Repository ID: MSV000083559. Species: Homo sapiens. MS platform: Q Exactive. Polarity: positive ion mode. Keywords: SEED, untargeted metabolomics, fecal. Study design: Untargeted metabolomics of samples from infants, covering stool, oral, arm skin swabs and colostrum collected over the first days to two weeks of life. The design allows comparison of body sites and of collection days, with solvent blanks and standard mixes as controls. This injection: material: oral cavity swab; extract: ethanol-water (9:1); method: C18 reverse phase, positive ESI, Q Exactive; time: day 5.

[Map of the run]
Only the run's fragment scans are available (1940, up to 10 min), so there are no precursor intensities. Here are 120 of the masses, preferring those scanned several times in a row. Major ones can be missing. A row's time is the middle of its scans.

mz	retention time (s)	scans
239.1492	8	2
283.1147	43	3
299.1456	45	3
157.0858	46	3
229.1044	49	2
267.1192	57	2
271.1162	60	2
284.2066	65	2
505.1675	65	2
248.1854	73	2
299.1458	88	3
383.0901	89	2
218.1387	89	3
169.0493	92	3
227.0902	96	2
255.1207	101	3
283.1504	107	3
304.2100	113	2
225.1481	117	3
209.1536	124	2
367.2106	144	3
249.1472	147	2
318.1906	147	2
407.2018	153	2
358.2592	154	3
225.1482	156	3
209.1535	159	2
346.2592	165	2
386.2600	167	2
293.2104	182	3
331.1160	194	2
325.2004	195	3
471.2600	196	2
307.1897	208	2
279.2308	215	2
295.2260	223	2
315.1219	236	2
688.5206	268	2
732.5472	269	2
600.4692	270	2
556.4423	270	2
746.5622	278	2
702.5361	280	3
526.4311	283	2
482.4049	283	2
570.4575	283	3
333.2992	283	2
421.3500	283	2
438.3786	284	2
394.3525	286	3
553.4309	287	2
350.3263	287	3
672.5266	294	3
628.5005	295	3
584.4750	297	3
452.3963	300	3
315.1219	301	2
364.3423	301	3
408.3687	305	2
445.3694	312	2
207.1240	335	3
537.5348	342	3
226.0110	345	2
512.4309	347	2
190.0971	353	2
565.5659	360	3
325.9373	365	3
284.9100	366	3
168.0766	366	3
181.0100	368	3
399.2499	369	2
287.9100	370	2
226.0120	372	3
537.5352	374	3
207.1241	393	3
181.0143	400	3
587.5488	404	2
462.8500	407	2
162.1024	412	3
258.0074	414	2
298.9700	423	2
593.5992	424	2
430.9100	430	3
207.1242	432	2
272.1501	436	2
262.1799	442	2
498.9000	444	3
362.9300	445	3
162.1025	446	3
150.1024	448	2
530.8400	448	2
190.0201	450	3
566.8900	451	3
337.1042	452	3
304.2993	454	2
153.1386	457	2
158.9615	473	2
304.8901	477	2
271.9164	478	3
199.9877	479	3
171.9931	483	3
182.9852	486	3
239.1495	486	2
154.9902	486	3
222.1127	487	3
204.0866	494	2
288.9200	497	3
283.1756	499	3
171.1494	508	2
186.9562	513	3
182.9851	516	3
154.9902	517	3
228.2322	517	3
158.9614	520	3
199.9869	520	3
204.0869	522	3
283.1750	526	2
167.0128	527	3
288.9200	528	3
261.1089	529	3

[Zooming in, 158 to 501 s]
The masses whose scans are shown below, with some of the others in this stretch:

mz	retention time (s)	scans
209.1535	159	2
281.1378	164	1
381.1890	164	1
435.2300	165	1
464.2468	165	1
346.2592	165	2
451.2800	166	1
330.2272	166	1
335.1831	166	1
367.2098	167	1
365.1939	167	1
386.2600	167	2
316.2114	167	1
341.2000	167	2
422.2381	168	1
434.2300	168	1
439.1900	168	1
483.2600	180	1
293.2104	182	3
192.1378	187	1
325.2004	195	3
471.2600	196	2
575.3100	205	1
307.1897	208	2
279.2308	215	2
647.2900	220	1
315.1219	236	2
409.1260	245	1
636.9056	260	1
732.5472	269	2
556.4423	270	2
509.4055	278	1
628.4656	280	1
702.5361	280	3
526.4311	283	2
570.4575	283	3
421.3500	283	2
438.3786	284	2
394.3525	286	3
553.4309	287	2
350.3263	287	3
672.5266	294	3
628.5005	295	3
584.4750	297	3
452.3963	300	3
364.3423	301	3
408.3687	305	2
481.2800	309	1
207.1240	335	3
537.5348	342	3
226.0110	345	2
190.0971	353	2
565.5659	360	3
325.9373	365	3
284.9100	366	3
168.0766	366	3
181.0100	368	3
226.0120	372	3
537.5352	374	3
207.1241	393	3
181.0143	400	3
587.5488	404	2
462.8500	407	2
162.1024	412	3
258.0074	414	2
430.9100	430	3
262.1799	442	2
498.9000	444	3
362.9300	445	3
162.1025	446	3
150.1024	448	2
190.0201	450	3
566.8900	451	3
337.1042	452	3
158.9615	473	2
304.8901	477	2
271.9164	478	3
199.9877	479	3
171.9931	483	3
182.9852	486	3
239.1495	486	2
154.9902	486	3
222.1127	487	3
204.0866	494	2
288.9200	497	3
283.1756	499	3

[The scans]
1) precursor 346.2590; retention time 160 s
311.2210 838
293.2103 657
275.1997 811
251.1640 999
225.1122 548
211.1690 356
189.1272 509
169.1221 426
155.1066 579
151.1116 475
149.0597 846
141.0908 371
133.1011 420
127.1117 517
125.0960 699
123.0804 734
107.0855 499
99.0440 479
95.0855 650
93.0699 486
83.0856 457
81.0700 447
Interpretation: Tentative composition C18H36NO5+. This scan alone may not settle the call. Confidence 0.74.
Peak assignments: 81.0700 C6H9+ | 83.0856 C6H11+ | 93.0699 C7H9+ | 95.0855 C7H11+ | 99.0440 C5H7O2+ | 107.0855 C8H11+ | 123.0804 C8H11O+ | 125.0960 C8H13O+ | 127.1117 C8H15O+ | 133.1011 C10H13+ | 141.0908 C8H13O2+ | 149.0597 C9H9O2+ | 151.1116 C10H15O+ | 155.1066 C9H15O2+ loss of C9H21NO3 | 169.1221 C10H17O2+ loss of C8H19NO3 | 189.1272 C13H17O+ | 211.1690 C13H23O2+ loss of C5H13NO3 | 251.1640 C15H23O3+ | 275.1997 C18H27O2+ | 293.2103 C18H29O3+ loss of 2 H2O + NH3 | 311.2210 C18H31O4+ loss of H2O + NH3

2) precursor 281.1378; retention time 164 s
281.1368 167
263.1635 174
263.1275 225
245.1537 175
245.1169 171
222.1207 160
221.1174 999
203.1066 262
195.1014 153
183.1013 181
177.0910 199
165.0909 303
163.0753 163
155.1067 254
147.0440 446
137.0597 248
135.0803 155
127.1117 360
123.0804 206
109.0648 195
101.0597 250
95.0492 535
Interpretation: C15H21O5+; most likely C15H20O5 as [M+H]+. No structure assigned. Confidence 0.76.
Ranked candidates for C15H20O5 [M+H]+: Phaseic acid, CC(C=CC1(O)C2(C)COC1(C)CC(=O)C2)=CC(=O)O 0.31 | other 0.69
Peak assignments: 95.0492 C6H7O+ loss of C9H14O4 | 101.0597 C5H9O2+ loss of C10H12O3 | 109.0648 C7H9O+ loss of C8H12O4 | 123.0804 C8H11O+ loss of C7H10O4 | 127.1117 C8H15O+ loss of C7H6O4 | 135.0803 C9H11O+ loss of C6H10O4 | 137.0597 C8H9O2+ loss of C7H12O3 | 147.0440 C9H7O2+ loss of C6H14O3 | 155.1067 C9H15O2+ loss of C6H6O3 | 163.0753 C10H11O2+ loss of C5H10O3 | 165.0909 C10H13O2+ loss of C5H8O3 | 177.0910 C11H13O2+ loss of C4H8O3 | 183.1013 C10H15O3+ loss of C5H6O2 | 195.1014 C11H15O3+ loss of C4H6O2 | 203.1066 C13H15O2+ loss of C2H6O3 | 221.1174 C13H17O3+ loss of C2H4O2 | 245.1169 C15H17O3+ loss of 2 H2O | 263.1275 C15H19O4+ loss of H2O | 281.1368 C15H21O5+ (precursor)

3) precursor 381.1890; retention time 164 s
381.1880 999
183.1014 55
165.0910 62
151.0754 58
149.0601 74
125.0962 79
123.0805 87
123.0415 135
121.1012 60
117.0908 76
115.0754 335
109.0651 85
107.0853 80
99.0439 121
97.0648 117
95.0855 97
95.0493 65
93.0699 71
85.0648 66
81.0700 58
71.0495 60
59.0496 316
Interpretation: Tentative composition C18H30NaO7+. Confidence 0.56.
Peak assignments: 59.0496 C3H7O+ | 71.0495 C4H7O+ | 81.0700 C6H9+ | 85.0648 C5H9O+ | 93.0699 C7H9+ | 95.0493 C6H7O+ | 95.0855 C7H11+ | 97.0648 C6H9O+ | 99.0439 C5H7O2+ | 107.0853 C8H11+ | 109.0651 C7H9O+ | 115.0754 C6H11O2+ | 117.0908 C6H13O2+ | 121.1012 C9H13+ | 123.0415 C5H8NaO2+ | 123.0805 C8H11O+ | 125.0962 C8H13O+ | 149.0601 C9H9O2+ | 151.0754 C9H11O2+ | 165.0910 C10H13O2+ | 183.1014 C10H15O3+ loss of C8H15NaO4 | 381.1880 C18H30NaO7+ (precursor)

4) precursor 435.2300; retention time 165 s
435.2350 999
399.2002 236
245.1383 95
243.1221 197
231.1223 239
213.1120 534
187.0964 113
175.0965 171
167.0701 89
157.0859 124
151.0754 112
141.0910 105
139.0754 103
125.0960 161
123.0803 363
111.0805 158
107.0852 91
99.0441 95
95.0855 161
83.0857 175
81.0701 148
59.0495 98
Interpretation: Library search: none. Ranked ion formulas (unconfirmed): C24H36O5P+ 0.09. Small ions: 107.0852 C8H11+, 95.0855 C7H11+, 83.0857 C6H11+, 81.0701 C6H9+, 59.0495 C3H7O+.

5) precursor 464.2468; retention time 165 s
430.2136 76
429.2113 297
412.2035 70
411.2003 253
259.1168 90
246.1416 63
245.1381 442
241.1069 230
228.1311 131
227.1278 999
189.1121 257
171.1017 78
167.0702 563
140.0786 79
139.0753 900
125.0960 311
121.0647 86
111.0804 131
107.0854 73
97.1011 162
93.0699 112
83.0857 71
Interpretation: Tentative composition C21H38NO10+.
Peak assignments: 83.0857 C6H11+ | 93.0699 C7H9+ | 97.1011 C7H13+ | 107.0854 C8H11+ | 111.0804 C7H11O+ | 121.0647 C8H9O+ | 125.0960 C8H13O+ | 139.0753 C8H11O2+ | 167.0702 C9H11O3+ | 171.1017 C9H15O3+ | 189.1121 C9H17O4+ | 227.1278 C12H19O4+ | 241.1069 C12H17O5+ | 245.1381 C12H21O5+ | 259.1168 C12H19O6+ | 411.2003 C21H31O8+ loss of 2 H2O + NH3 | 429.2113 C21H33O9+ loss of H2O + NH3

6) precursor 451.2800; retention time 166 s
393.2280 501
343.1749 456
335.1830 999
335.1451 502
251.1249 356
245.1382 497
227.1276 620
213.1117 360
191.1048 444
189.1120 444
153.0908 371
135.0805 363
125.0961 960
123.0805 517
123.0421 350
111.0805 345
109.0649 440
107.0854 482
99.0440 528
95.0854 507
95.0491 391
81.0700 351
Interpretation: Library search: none. Ranked ion formulas (unconfirmed): C24H39N2O6+ 0.27. Small ions: 107.0854 C8H11+, 95.0854 C7H11+, 81.0700 C6H9+.

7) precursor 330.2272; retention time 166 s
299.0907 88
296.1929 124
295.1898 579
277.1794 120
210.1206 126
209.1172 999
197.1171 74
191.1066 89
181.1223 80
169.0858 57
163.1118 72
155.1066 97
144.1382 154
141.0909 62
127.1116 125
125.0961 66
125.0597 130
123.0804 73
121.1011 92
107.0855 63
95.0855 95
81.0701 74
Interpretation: C17H32NO5+; most likely C17H28O5 as [M+NH4]+. No structure assigned. Some main peaks are unassigned, so the spectrum may be mixed.

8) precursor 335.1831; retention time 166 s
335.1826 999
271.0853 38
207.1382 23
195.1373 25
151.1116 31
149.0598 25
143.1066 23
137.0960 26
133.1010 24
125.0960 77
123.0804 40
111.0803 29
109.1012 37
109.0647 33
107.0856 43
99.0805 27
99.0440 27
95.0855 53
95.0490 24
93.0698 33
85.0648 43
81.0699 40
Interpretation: Elutes with scan 7, and together they fit one molecule, C17H28O5, as [M+NH4]+ there and [M+Na]+ here. So this ion is probably C17H28NaO5+.
Peak assignments: 81.0699 C6H9+ | 85.0648 C5H9O+ | 93.0698 C7H9+ | 95.0490 C6H7O+ | 95.0855 C7H11+ | 99.0440 C5H7O2+ | 99.0805 C6H11O+ | 107.0856 C8H11+ | 109.0647 C7H9O+ | 109.1012 C8H13+ | 111.0803 C7H11O+ | 123.0804 C8H11O+ | 125.0960 C8H13O+ | 133.1010 C10H13+ | 137.0960 C9H13O+ loss of C8H15NaO4 | 143.1066 C8H15O2+ loss of C9H13NaO3 | 149.0598 C9H9O2+ | 151.1116 C10H15O+ loss of C7H13NaO4 | 195.1373 C12H19O2+ loss of C5H9NaO3 | 207.1382 C13H19O2+ loss of C4H9NaO3 | 335.1826 C17H28NaO5+ (precursor)

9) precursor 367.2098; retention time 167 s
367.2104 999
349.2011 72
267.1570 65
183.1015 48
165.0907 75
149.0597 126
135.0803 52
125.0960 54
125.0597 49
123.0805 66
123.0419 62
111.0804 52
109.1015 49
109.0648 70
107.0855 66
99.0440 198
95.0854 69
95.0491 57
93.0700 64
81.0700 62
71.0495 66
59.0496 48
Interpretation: C20H31O6+; most likely C20H30O6 as [M+H]+. No structure assigned. Confidence 0.78.
Peak assignments: 59.0496 C3H7O+ | 71.0495 C4H7O+ | 81.0700 C6H9+ | 93.0700 C7H9+ | 95.0491 C6H7O+ | 95.0854 C7H11+ | 99.0440 C5H7O2+ | 107.0855 C8H11+ | 109.0648 C7H9O+ | 109.1015 C8H13+ | 111.0804 C7H11O+ | 123.0805 C8H11O+ | 125.0597 C7H9O2+ | 125.0960 C8H13O+ | 135.0803 C9H11O+ | 149.0597 C9H9O2+ | 165.0907 C10H13O2+ | 183.1015 C10H15O3+ loss of C10H16O3 | 349.2011 C20H29O5+ loss of H2O | 367.2104 C20H31O6+ (precursor)

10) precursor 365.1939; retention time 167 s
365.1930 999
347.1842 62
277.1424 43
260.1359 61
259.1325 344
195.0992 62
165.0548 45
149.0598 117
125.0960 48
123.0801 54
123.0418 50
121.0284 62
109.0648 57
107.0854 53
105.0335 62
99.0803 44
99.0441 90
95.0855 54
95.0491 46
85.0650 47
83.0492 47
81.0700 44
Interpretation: Tentative composition C20H29O6+. This scan alone may not settle the call. Confidence 0.87.
Peak assignments: 81.0700 C6H9+ | 83.0492 C5H7O+ | 85.0650 C5H9O+ | 95.0491 C6H7O+ | 95.0855 C7H11+ | 99.0441 C5H7O2+ | 99.0803 C6H11O+ | 105.0335 C7H5O+ | 107.0854 C8H11+ | 109.0648 C7H9O+ | 121.0284 C7H5O2+ | 123.0801 C8H11O+ | 125.0960 C8H13O+ | 149.0598 C9H9O2+ | 165.0548 C9H9O3+ | 259.1325 C16H19O3+ loss of C4H10O3 | 277.1424 C16H21O4+ loss of C4H8O2 | 347.1842 C20H27O5+ loss of H2O | 365.1930 C20H29O6+ (precursor)

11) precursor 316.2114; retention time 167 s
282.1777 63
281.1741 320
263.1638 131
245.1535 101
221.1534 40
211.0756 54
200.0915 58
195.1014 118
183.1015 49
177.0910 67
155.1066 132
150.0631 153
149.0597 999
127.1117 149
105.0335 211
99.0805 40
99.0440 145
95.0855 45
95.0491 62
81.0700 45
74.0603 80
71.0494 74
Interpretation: C16H30NO5+; most likely C16H26O5 as [M+NH4]+. No structure assigned. Confidence 0.78.
Peak assignments: 71.0494 C4H7O+ | 81.0700 C6H9+ | 95.0491 C6H7O+ | 95.0855 C7H11+ | 99.0440 C5H7O2+ | 99.0805 C6H11O+ | 105.0335 C7H5O+ | 127.1117 C8H15O+ loss of C8H15NO4 | 149.0597 C9H9O2+ | 155.1066 C9H15O2+ loss of C7H15NO3 | 183.1015 C10H15O3+ loss of C6H15NO2 | 200.0915 C9H14NO4+ loss of C7H16O | 221.1534 C14H21O2+ | 245.1535 C16H21O2+ | 263.1638 C16H23O3+ loss of 2 H2O + NH3 | 281.1741 C16H25O4+ loss of H2O + NH3

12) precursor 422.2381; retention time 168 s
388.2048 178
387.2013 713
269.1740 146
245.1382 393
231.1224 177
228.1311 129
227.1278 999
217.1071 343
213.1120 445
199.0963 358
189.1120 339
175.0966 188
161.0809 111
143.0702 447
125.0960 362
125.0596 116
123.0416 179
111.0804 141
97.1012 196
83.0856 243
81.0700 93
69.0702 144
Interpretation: Tentative composition C19H36NO9+.
Peak assignments: 69.0702 C5H9+ | 81.0700 C6H9+ | 83.0856 C6H11+ | 97.1012 C7H13+ | 111.0804 C7H11O+ | 125.0596 C7H9O2+ | 125.0960 C8H13O+ | 143.0702 C7H11O3+ | 161.0809 C7H13O4+ | 175.0966 C8H15O4+ | 189.1120 C9H17O4+ | 199.0963 C10H15O4+ | 213.1120 C11H17O4+ | 217.1071 C10H17O5+ | 227.1278 C12H19O4+ loss of C7H17NO5 | 231.1224 C11H19O5+ loss of C8H17NO4 | 245.1382 C12H21O5+ loss of C7H15NO4 | 269.1740 C15H25O4+ loss of C4H11NO5 | 387.2013 C19H31O8+ loss of H2O + NH3

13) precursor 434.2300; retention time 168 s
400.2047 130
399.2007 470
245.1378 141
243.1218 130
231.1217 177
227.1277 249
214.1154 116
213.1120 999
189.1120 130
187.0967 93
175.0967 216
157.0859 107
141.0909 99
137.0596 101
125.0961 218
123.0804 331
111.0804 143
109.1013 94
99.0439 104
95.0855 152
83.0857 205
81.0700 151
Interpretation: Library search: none. No confident formula. Small ions: 109.1013 C8H13+, 95.0855 C7H11+, 83.0857 C6H11+, 81.0700 C6H9+.

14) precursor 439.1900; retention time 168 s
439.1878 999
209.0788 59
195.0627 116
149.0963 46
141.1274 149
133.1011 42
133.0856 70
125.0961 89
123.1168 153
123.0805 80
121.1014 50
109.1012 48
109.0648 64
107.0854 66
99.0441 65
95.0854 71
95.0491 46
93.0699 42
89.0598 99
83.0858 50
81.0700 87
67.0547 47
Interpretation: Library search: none. No confident formula. Small ions: 133.1011 C10H13+, 123.1168 C9H15+, 121.1014 C9H13+, 109.1012 C8H13+, 107.0854 C8H11+, 95.0854 C7H11+, 93.0699 C7H9+, 89.0598 C4H9O2+, 83.0858 C6H11+, 81.0700 C6H9+, 67.0547 C5H7+.

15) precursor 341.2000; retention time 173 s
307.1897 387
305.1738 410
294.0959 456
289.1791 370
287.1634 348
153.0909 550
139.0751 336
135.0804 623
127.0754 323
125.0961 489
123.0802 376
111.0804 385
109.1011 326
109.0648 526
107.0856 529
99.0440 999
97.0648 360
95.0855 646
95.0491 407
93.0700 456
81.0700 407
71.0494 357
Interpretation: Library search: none. No confident formula. Small ions: 109.1011 C8H13+, 107.0856 C8H11+, 95.0855 C7H11+, 93.0700 C7H9+, 81.0700 C6H9+.

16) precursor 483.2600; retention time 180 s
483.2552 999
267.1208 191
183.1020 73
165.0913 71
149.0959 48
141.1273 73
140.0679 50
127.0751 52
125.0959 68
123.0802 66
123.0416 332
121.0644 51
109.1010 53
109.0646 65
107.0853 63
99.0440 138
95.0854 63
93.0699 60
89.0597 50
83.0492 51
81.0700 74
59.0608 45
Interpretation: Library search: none. No confident formula. Small ions: 109.1010 C8H13+, 107.0853 C8H11+, 95.0854 C7H11+, 93.0699 C7H9+, 89.0597 C4H9O2+, 81.0700 C6H9+, 59.0608 C2H7N2+.

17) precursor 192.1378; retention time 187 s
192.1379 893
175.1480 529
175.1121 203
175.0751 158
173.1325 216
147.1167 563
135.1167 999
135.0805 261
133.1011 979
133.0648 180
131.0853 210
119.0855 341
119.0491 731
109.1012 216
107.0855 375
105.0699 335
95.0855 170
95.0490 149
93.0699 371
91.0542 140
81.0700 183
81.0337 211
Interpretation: Tentative composition C12H18NO+. Confidence 0.63.
Peak assignments: 81.0337 C5H5O+ loss of C7H13N | 81.0700 C6H9+ loss of C6H9NO | 91.0542 C7H7+ loss of C5H11NO | 93.0699 C7H9+ loss of C5H9NO | 95.0490 C6H7O+ loss of C6H11N | 95.0855 C7H11+ loss of C5H7NO | 105.0699 C8H9+ loss of C4H9NO | 107.0855 C8H11+ loss of C4H7NO | 109.1012 C8H13+ loss of C4H5NO | 119.0491 C8H7O+ loss of C4H11N | 119.0855 C9H11+ loss of C3H7NO | 131.0853 C10H11+ loss of C2H7NO | 133.0648 C9H9O+ loss of C3H9N | 133.1011 C10H13+ loss of C2H5NO | 135.0805 C9H11O+ loss of C3H7N | 135.1167 C10H15+ loss of C2H3NO | 147.1167 C11H15+ loss of CH3NO | 175.1121 C12H15O+ loss of NH3 | 192.1379 C12H18NO+ (precursor)

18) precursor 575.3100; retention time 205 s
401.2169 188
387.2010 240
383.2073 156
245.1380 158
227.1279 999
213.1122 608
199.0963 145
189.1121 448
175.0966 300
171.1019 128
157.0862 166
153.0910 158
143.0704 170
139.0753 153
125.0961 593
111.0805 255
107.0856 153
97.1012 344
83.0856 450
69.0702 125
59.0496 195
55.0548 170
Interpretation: Tentative composition C28H47O12+.
Peak assignments: 55.0548 C4H7+ | 59.0496 C3H7O+ | 69.0702 C5H9+ | 83.0856 C6H11+ | 97.1012 C7H13+ | 107.0856 C8H11+ | 111.0805 C7H11O+ | 125.0961 C8H13O+ | 139.0753 C8H11O2+ | 143.0704 C7H11O3+ | 153.0910 C9H13O2+ | 157.0862 C8H13O3+ | 171.1019 C9H15O3+ | 175.0966 C8H15O4+ | 189.1121 C9H17O4+ | 199.0963 C10H15O4+ | 213.1122 C11H17O4+ | 227.1279 C12H19O4+ | 245.1380 C12H21O5+ | 383.2073 C20H31O7+ loss of C8H16O5 | 387.2010 C19H31O8+ loss of C9H16O4 | 401.2169 C20H33O8+ loss of C8H14O4

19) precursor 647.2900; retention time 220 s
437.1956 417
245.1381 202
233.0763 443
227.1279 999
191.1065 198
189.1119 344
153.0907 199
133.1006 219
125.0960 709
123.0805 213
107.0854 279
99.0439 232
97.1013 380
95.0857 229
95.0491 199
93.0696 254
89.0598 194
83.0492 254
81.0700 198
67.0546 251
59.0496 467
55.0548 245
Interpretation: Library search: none. No confident formula. Small ions: 133.1006 C10H13+, 107.0854 C8H11+, 97.1013 C7H13+, 95.0857 C7H11+, 93.0696 C7H9+, 89.0598 C4H9O2+, 81.0700 C6H9+, 67.0546 C5H7+, 59.0496 C3H7O+, 55.0548 C4H7+.

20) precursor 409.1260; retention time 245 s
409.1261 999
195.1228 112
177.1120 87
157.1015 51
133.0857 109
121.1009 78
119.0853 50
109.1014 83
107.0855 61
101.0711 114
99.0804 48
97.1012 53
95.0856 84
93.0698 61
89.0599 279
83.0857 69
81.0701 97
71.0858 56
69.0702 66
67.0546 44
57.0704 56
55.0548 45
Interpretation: C21H22NaO7+; most likely C21H22O7 as [M+Na]+. No structure assigned. Confidence 0.76.
Peak assignments: 55.0548 C4H7+ | 57.0704 C4H9+ | 67.0546 C5H7+ | 69.0702 C5H9+ | 71.0858 C5H11+ | 81.0701 C6H9+ | 83.0857 C6H11+ | 89.0599 C4H9O2+ | 93.0698 C7H9+ | 95.0856 C7H11+ | 97.1012 C7H13+ | 99.0804 C6H11O+ | 107.0855 C8H11+ | 109.1014 C8H13+ | 119.0853 C9H11+ | 121.1009 C9H13+ | 133.0857 C6H13O3+ | 157.1015 C12H13+ | 409.1261 C21H22NaO7+ (precursor)

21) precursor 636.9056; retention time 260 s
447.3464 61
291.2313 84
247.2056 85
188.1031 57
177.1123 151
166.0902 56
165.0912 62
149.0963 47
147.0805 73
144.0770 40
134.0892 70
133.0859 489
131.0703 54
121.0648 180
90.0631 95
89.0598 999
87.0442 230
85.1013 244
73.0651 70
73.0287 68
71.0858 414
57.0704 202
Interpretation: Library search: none. No confident formula. Small ions: 89.0598 C4H9O2+, 87.0442 C4H7O2+, 85.1013 C6H13+, 73.0287 C3H5O2+, 71.0858 C5H11+, 57.0704 C4H9+.

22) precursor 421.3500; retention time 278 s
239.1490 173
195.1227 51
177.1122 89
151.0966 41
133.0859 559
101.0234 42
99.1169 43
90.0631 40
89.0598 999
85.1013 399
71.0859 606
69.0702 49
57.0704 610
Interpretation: Level 3: related to the [M+H]+ ion of Laureth-5, CCCCCCCCCCCCOCCOCCOCCOCCOCCO, with +CH2 (+14.0157 Da). (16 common, 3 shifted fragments) Formula C23H48O6, [M+H]+. Most simply one more CH2 (methylated form or homolog), position undetermined. The formula is firmer than the structure.
Peak assignments: 57.0704 C4H9+ | 69.0702 C5H9+ | 71.0859 C5H11+ | 85.1013 C6H13+ | 99.1169 C7H15+ | 151.0966 C6H15O4+ | 195.1227 C8H19O5+ | 239.1490 C10H23O6+ loss of C13H26

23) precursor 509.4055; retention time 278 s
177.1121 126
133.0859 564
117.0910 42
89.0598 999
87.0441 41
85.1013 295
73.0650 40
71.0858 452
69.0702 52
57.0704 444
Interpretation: Ion formula C27H57O8+; adduct and structure open. Another ion of the same compound would help confirm this. Confidence 0.92.
Peak assignments: 57.0704 C4H9+ | 69.0702 C5H9+ | 71.0858 C5H11+ | 73.0650 C4H9O+ | 85.1013 C6H13+ | 87.0441 C4H7O2+ | 117.0910 C6H13O2+

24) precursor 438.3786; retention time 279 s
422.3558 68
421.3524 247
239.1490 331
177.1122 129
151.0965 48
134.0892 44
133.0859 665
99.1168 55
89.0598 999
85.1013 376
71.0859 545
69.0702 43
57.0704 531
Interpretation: Comes out with scan 22, and the two masses fit one molecule, C23H48O6, as [M+H]+ there and [M+NH4]+ here. That would make the ion C23H52NO6+.
Peak assignments: 57.0704 C4H9+ | 69.0702 C5H9+ | 71.0859 C5H11+ | 85.1013 C6H13+ | 99.1168 C7H15+ | 151.0965 C6H15O4+ | 239.1490 C10H23O6+ loss of C13H29N | 421.3524 C23H49O6+ loss of NH3

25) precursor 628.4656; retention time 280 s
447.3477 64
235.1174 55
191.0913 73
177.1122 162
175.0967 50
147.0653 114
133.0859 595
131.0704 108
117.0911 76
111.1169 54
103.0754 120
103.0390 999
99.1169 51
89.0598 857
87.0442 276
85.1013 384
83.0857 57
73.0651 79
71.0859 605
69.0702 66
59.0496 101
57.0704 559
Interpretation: C31H66NO11+; most likely C31H62O11 as [M+NH4]+. No structure assigned. Confidence 0.93. Class: Carboxylic acids and derivatives.
Ranked candidates for C31H62O11 [M+NH4]+: CCCCCCCCCCCCCOCCOCCOCCOCCOCCOCCOCCOCCOCC(=O)O 0.49 | other 0.51
Peak assignments: 57.0704 C4H9+ | 59.0496 C3H7O+ | 69.0702 C5H9+ | 71.0859 C5H11+ | 73.0651 C4H9O+ | 83.0857 C6H11+ | 85.1013 C6H13+ | 87.0442 C4H7O2+ | 89.0598 C4H9O2+ | 99.1169 C7H15+ | 103.0390 C4H7O3+ | 103.0754 C5H11O2+ | 111.1169 C8H15+ | 117.0911 C6H13O2+ | 131.0704 C6H11O3+ | 133.0859 C6H13O3+ | 147.0653 C6H11O4+ | 175.0967 C8H15O4+ | 177.1122 C8H17O4+ | 191.0913 C8H15O5+ | 235.1174 C10H19O6+

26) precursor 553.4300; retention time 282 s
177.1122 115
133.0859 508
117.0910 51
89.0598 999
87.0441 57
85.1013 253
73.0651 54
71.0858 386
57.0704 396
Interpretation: C29H61O9+; most likely C29H60O9 as [M+H]+. No structure assigned. Confidence 0.99. Class: Organooxygen compounds.
Ranked candidates for C29H60O9 [M+H]+: CCCCCCCCCCCCCOCCOCCOCCOCCOCCOCCOCCOCCO 0.27 | CCCCCCC(C)CCCCCOCCOCCOCCOCCOCCOCCOCCOCCO (in silico) 0.03 | other 0.70
Peak assignments: 57.0704 C4H9+ | 71.0858 C5H11+ | 73.0651 C4H9O+ | 85.1013 C6H13+ | 87.0441 C4H7O2+ | 89.0598 C4H9O2+ | 117.0910 C6H13O2+ | 133.0859 C6H13O3+ | 177.1122 C8H17O4+

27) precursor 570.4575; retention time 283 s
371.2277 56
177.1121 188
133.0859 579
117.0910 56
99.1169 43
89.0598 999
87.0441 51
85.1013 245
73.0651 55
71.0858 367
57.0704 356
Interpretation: Elutes with scan 26, and together they fit one molecule, C29H60O9, as [M+H]+ there and [M+NH4]+ here. [M+NH4]+ of C29H60O9; a weak lead is CCCCCCCCCCCCCOCCOCCOCCOCCOCCOCCOCCOCCO or something close to it. Confidence 0.52. Class: Organooxygen compounds.
Ranked candidates for C29H60O9 [M+NH4]+: CCCCCCCCCCCCCOCCOCCOCCOCCOCCOCCOCCOCCO 0.41 | CC(C)CCCCCCCCCCOCCOCCOCCOCCOCCOCCOCCOCCO 0.10 | other 0.49
Peak assignments: 57.0704 C4H9+ | 71.0858 C5H11+ | 73.0651 C4H9O+ | 85.1013 C6H13+ | 87.0441 C4H7O2+ | 89.0598 C4H9O2+ | 99.1169 C7H15+ | 117.0910 C6H13O2+ | 133.0859 C6H13O3+ | 177.1121 C8H17O4+ | 371.2277 C16H35O9+ loss of C13H29N

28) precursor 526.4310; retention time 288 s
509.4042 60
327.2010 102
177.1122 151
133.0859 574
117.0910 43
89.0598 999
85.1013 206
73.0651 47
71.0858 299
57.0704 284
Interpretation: [M+NH4]+ of C27H56O8; a weak lead is CCCCCCCCCCCCCOCCOCCOCCOCCOCCOCCOCCO or something close to it. Confidence 0.69. Class: Organooxygen compounds.
Peak assignments: 57.0704 C4H9+ | 71.0858 C5H11+ | 73.0651 C4H9O+ | 85.1013 C6H13+ | 117.0910 C6H13O2+ | 327.2010 C14H31O8+ loss of C13H29N | 509.4042 C27H57O8+ loss of NH3

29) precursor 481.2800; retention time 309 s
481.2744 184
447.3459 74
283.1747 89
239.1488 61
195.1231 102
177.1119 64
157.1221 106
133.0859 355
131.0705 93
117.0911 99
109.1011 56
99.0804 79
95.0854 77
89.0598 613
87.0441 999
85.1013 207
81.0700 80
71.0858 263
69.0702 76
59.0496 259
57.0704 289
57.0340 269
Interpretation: C24H42NaO8+; most likely C24H42O8 as [M+Na]+. No structure assigned. Confidence 0.80. Class: Carboxylic acids and derivatives. Another ion of the same compound would help confirm this.
Peak assignments: 57.0340 C3H5O+ | 57.0704 C4H9+ | 59.0496 C3H7O+ | 69.0702 C5H9+ | 71.0858 C5H11+ | 81.0700 C6H9+ | 85.1013 C6H13+ | 87.0441 C4H7O2+ | 89.0598 C4H9O2+ | 95.0854 C7H11+ | 99.0804 C6H11O+ | 109.1011 C8H13+ | 117.0911 C6H13O2+ | 131.0705 C6H11O3+ | 133.0859 C6H13O3+ | 157.1221 C9H17O2+ | 177.1119 C8H17O4+ | 195.1231 C8H19O5+ | 239.1488 C10H23O6+ | 283.1747 C12H27O7+ loss of C12H15NaO | 481.2744 C24H42NaO8+ (precursor)

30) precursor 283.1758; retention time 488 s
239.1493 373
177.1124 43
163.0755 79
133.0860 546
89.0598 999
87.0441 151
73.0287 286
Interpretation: Likely Hexaethylene glycol, OCCOCCOCCOCCOCCOCCO or a close isomer (C12H26O7, [M+H]+). Confidence 0.85. Class: Organooxygen compounds.
Ranked candidates for C12H26O7 [M+H]+: Hexaethylene glycol, OCCOCCOCCOCCOCCOCCO 0.44 | other 0.56
Peak assignments: 73.0287 C3H5O2+ | 87.0441 C4H7O2+ | 89.0598 C4H9O2+ loss of C8H18O5 | 133.0860 C6H13O3+ loss of C6H14O4 | 177.1124 C8H17O4+ loss of C4H10O3 | 239.1493 C10H23O6+ loss of C2H4O

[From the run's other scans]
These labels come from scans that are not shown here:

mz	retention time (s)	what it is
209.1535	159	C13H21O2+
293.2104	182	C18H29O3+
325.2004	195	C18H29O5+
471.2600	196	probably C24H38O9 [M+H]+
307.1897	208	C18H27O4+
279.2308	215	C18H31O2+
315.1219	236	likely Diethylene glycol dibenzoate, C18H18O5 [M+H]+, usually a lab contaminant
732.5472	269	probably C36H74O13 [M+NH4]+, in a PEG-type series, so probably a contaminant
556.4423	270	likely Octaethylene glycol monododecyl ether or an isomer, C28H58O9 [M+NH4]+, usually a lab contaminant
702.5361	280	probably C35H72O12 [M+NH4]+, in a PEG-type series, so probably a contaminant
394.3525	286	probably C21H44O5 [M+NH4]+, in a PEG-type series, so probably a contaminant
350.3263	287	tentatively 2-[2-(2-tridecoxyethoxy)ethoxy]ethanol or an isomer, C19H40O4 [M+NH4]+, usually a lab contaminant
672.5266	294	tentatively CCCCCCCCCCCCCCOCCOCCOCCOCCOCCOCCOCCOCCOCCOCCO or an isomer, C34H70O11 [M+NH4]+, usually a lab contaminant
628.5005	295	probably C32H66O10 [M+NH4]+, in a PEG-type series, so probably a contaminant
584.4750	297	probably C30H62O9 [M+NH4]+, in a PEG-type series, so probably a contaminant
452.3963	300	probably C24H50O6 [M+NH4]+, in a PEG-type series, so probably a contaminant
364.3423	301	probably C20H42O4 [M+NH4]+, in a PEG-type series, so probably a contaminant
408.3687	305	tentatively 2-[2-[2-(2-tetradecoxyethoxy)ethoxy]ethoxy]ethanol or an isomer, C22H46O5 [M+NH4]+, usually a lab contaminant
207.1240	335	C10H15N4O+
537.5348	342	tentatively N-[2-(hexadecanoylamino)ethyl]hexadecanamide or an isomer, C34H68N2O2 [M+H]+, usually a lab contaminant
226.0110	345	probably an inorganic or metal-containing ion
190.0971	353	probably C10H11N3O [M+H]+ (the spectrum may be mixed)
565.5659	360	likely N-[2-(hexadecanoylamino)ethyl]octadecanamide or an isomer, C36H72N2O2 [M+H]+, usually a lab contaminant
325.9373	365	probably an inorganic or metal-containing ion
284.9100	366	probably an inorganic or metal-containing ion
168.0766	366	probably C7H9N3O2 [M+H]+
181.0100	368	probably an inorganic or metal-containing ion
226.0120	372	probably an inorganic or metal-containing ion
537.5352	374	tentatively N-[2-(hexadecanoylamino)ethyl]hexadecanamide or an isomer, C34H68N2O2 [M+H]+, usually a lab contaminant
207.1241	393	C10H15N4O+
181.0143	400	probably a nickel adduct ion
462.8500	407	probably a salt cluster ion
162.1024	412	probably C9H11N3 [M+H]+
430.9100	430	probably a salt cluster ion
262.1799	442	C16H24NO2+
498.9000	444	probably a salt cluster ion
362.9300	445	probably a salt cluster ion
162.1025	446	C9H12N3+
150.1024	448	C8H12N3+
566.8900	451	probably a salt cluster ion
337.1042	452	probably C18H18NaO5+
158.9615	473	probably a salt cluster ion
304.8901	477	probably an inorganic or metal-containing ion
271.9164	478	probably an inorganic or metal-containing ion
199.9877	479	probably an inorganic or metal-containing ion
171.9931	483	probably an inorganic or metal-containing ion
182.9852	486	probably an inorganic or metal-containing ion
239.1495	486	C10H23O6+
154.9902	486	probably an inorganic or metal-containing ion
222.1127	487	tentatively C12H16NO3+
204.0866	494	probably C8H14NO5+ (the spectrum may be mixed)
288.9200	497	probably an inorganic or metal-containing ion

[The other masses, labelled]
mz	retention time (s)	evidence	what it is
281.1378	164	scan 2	probably C15H20O5 [M+H]+
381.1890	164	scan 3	tentatively C18H30NaO7+
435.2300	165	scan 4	not assigned
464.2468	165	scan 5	tentatively C21H38NO10+
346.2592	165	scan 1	tentatively C18H36NO5+
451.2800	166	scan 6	not assigned
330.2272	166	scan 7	probably C17H28O5 [M+NH4]+ (the spectrum may be mixed)
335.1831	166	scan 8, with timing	probably [M+Na]+ of the molecule that gives 330.2272 (C17H28O5)
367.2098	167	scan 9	probably C20H30O6 [M+H]+
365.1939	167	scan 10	tentatively C20H29O6+
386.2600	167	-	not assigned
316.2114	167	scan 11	probably C16H26O5 [M+NH4]+
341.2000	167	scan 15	not assigned
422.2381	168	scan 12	tentatively C19H36NO9+
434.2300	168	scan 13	not assigned
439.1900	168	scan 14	not assigned
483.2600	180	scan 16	not assigned
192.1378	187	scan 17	tentatively C12H18NO+
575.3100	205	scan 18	tentatively C28H47O12+
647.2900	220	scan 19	not assigned
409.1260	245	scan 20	probably C21H22O7 [M+Na]+
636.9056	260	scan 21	not assigned
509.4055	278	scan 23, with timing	probably [M+H]+ of the molecule that gives 526.4311 (tentatively CCCCCCCCCCCCCOCCOCCOCCOCCOCCOCCOCCO or an isomer), usually a lab contaminant
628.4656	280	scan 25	probably C31H62O11 [M+NH4]+
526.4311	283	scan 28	tentatively CCCCCCCCCCCCCOCCOCCOCCOCCOCCOCCOCCO or an isomer, C27H56O8 [M+NH4]+, usually a lab contaminant
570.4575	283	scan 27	tentatively CCCCCCCCCCCCCOCCOCCOCCOCCOCCOCCOCCOCCO or an isomer, C29H60O9 [M+NH4]+, usually a lab contaminant
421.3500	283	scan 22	probably C23H48O6 [M+H]+
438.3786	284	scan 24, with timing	probably [M+NH4]+ of the molecule that gives 421.3500 (C23H48O6)
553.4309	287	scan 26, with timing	probably [M+H]+ of the molecule that gives 570.4575 (tentatively CCCCCCCCCCCCCOCCOCCOCCOCCOCCOCCOCCOCCO or an isomer), usually a lab contaminant
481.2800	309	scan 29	probably C24H42O8 [M+Na]+
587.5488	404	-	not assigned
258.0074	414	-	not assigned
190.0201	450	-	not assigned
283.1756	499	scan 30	likely Hexaethylene glycol or an isomer, C12H26O7 [M+H]+, usually a lab contaminant

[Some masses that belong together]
- At 166 s, 2 masses probably come from one molecule, C17H28O5: 330.2272 [M+NH4]+ and 335.1831 [M+Na]+.
- At 283 s, 2 masses probably come from one molecule, tentatively CCCCCCCCCCCCCOCCOCCOCCOCCOCCOCCOCCO or an isomer (C27H56O8), usually a lab contaminant: 526.4311 [M+NH4]+ and 509.4055 [M+H]+.
- At 283 s, 2 masses probably come from one molecule, tentatively CCCCCCCCCCCCCOCCOCCOCCOCCOCCOCCOCCOCCO or an isomer (C29H60O9), usually a lab contaminant: 570.4575 [M+NH4]+ and 553.4309 [M+H]+.
- At 283 s, 2 masses probably come from one molecule, C23H48O6: 421.3500 [M+H]+ and 438.3786 [M+NH4]+.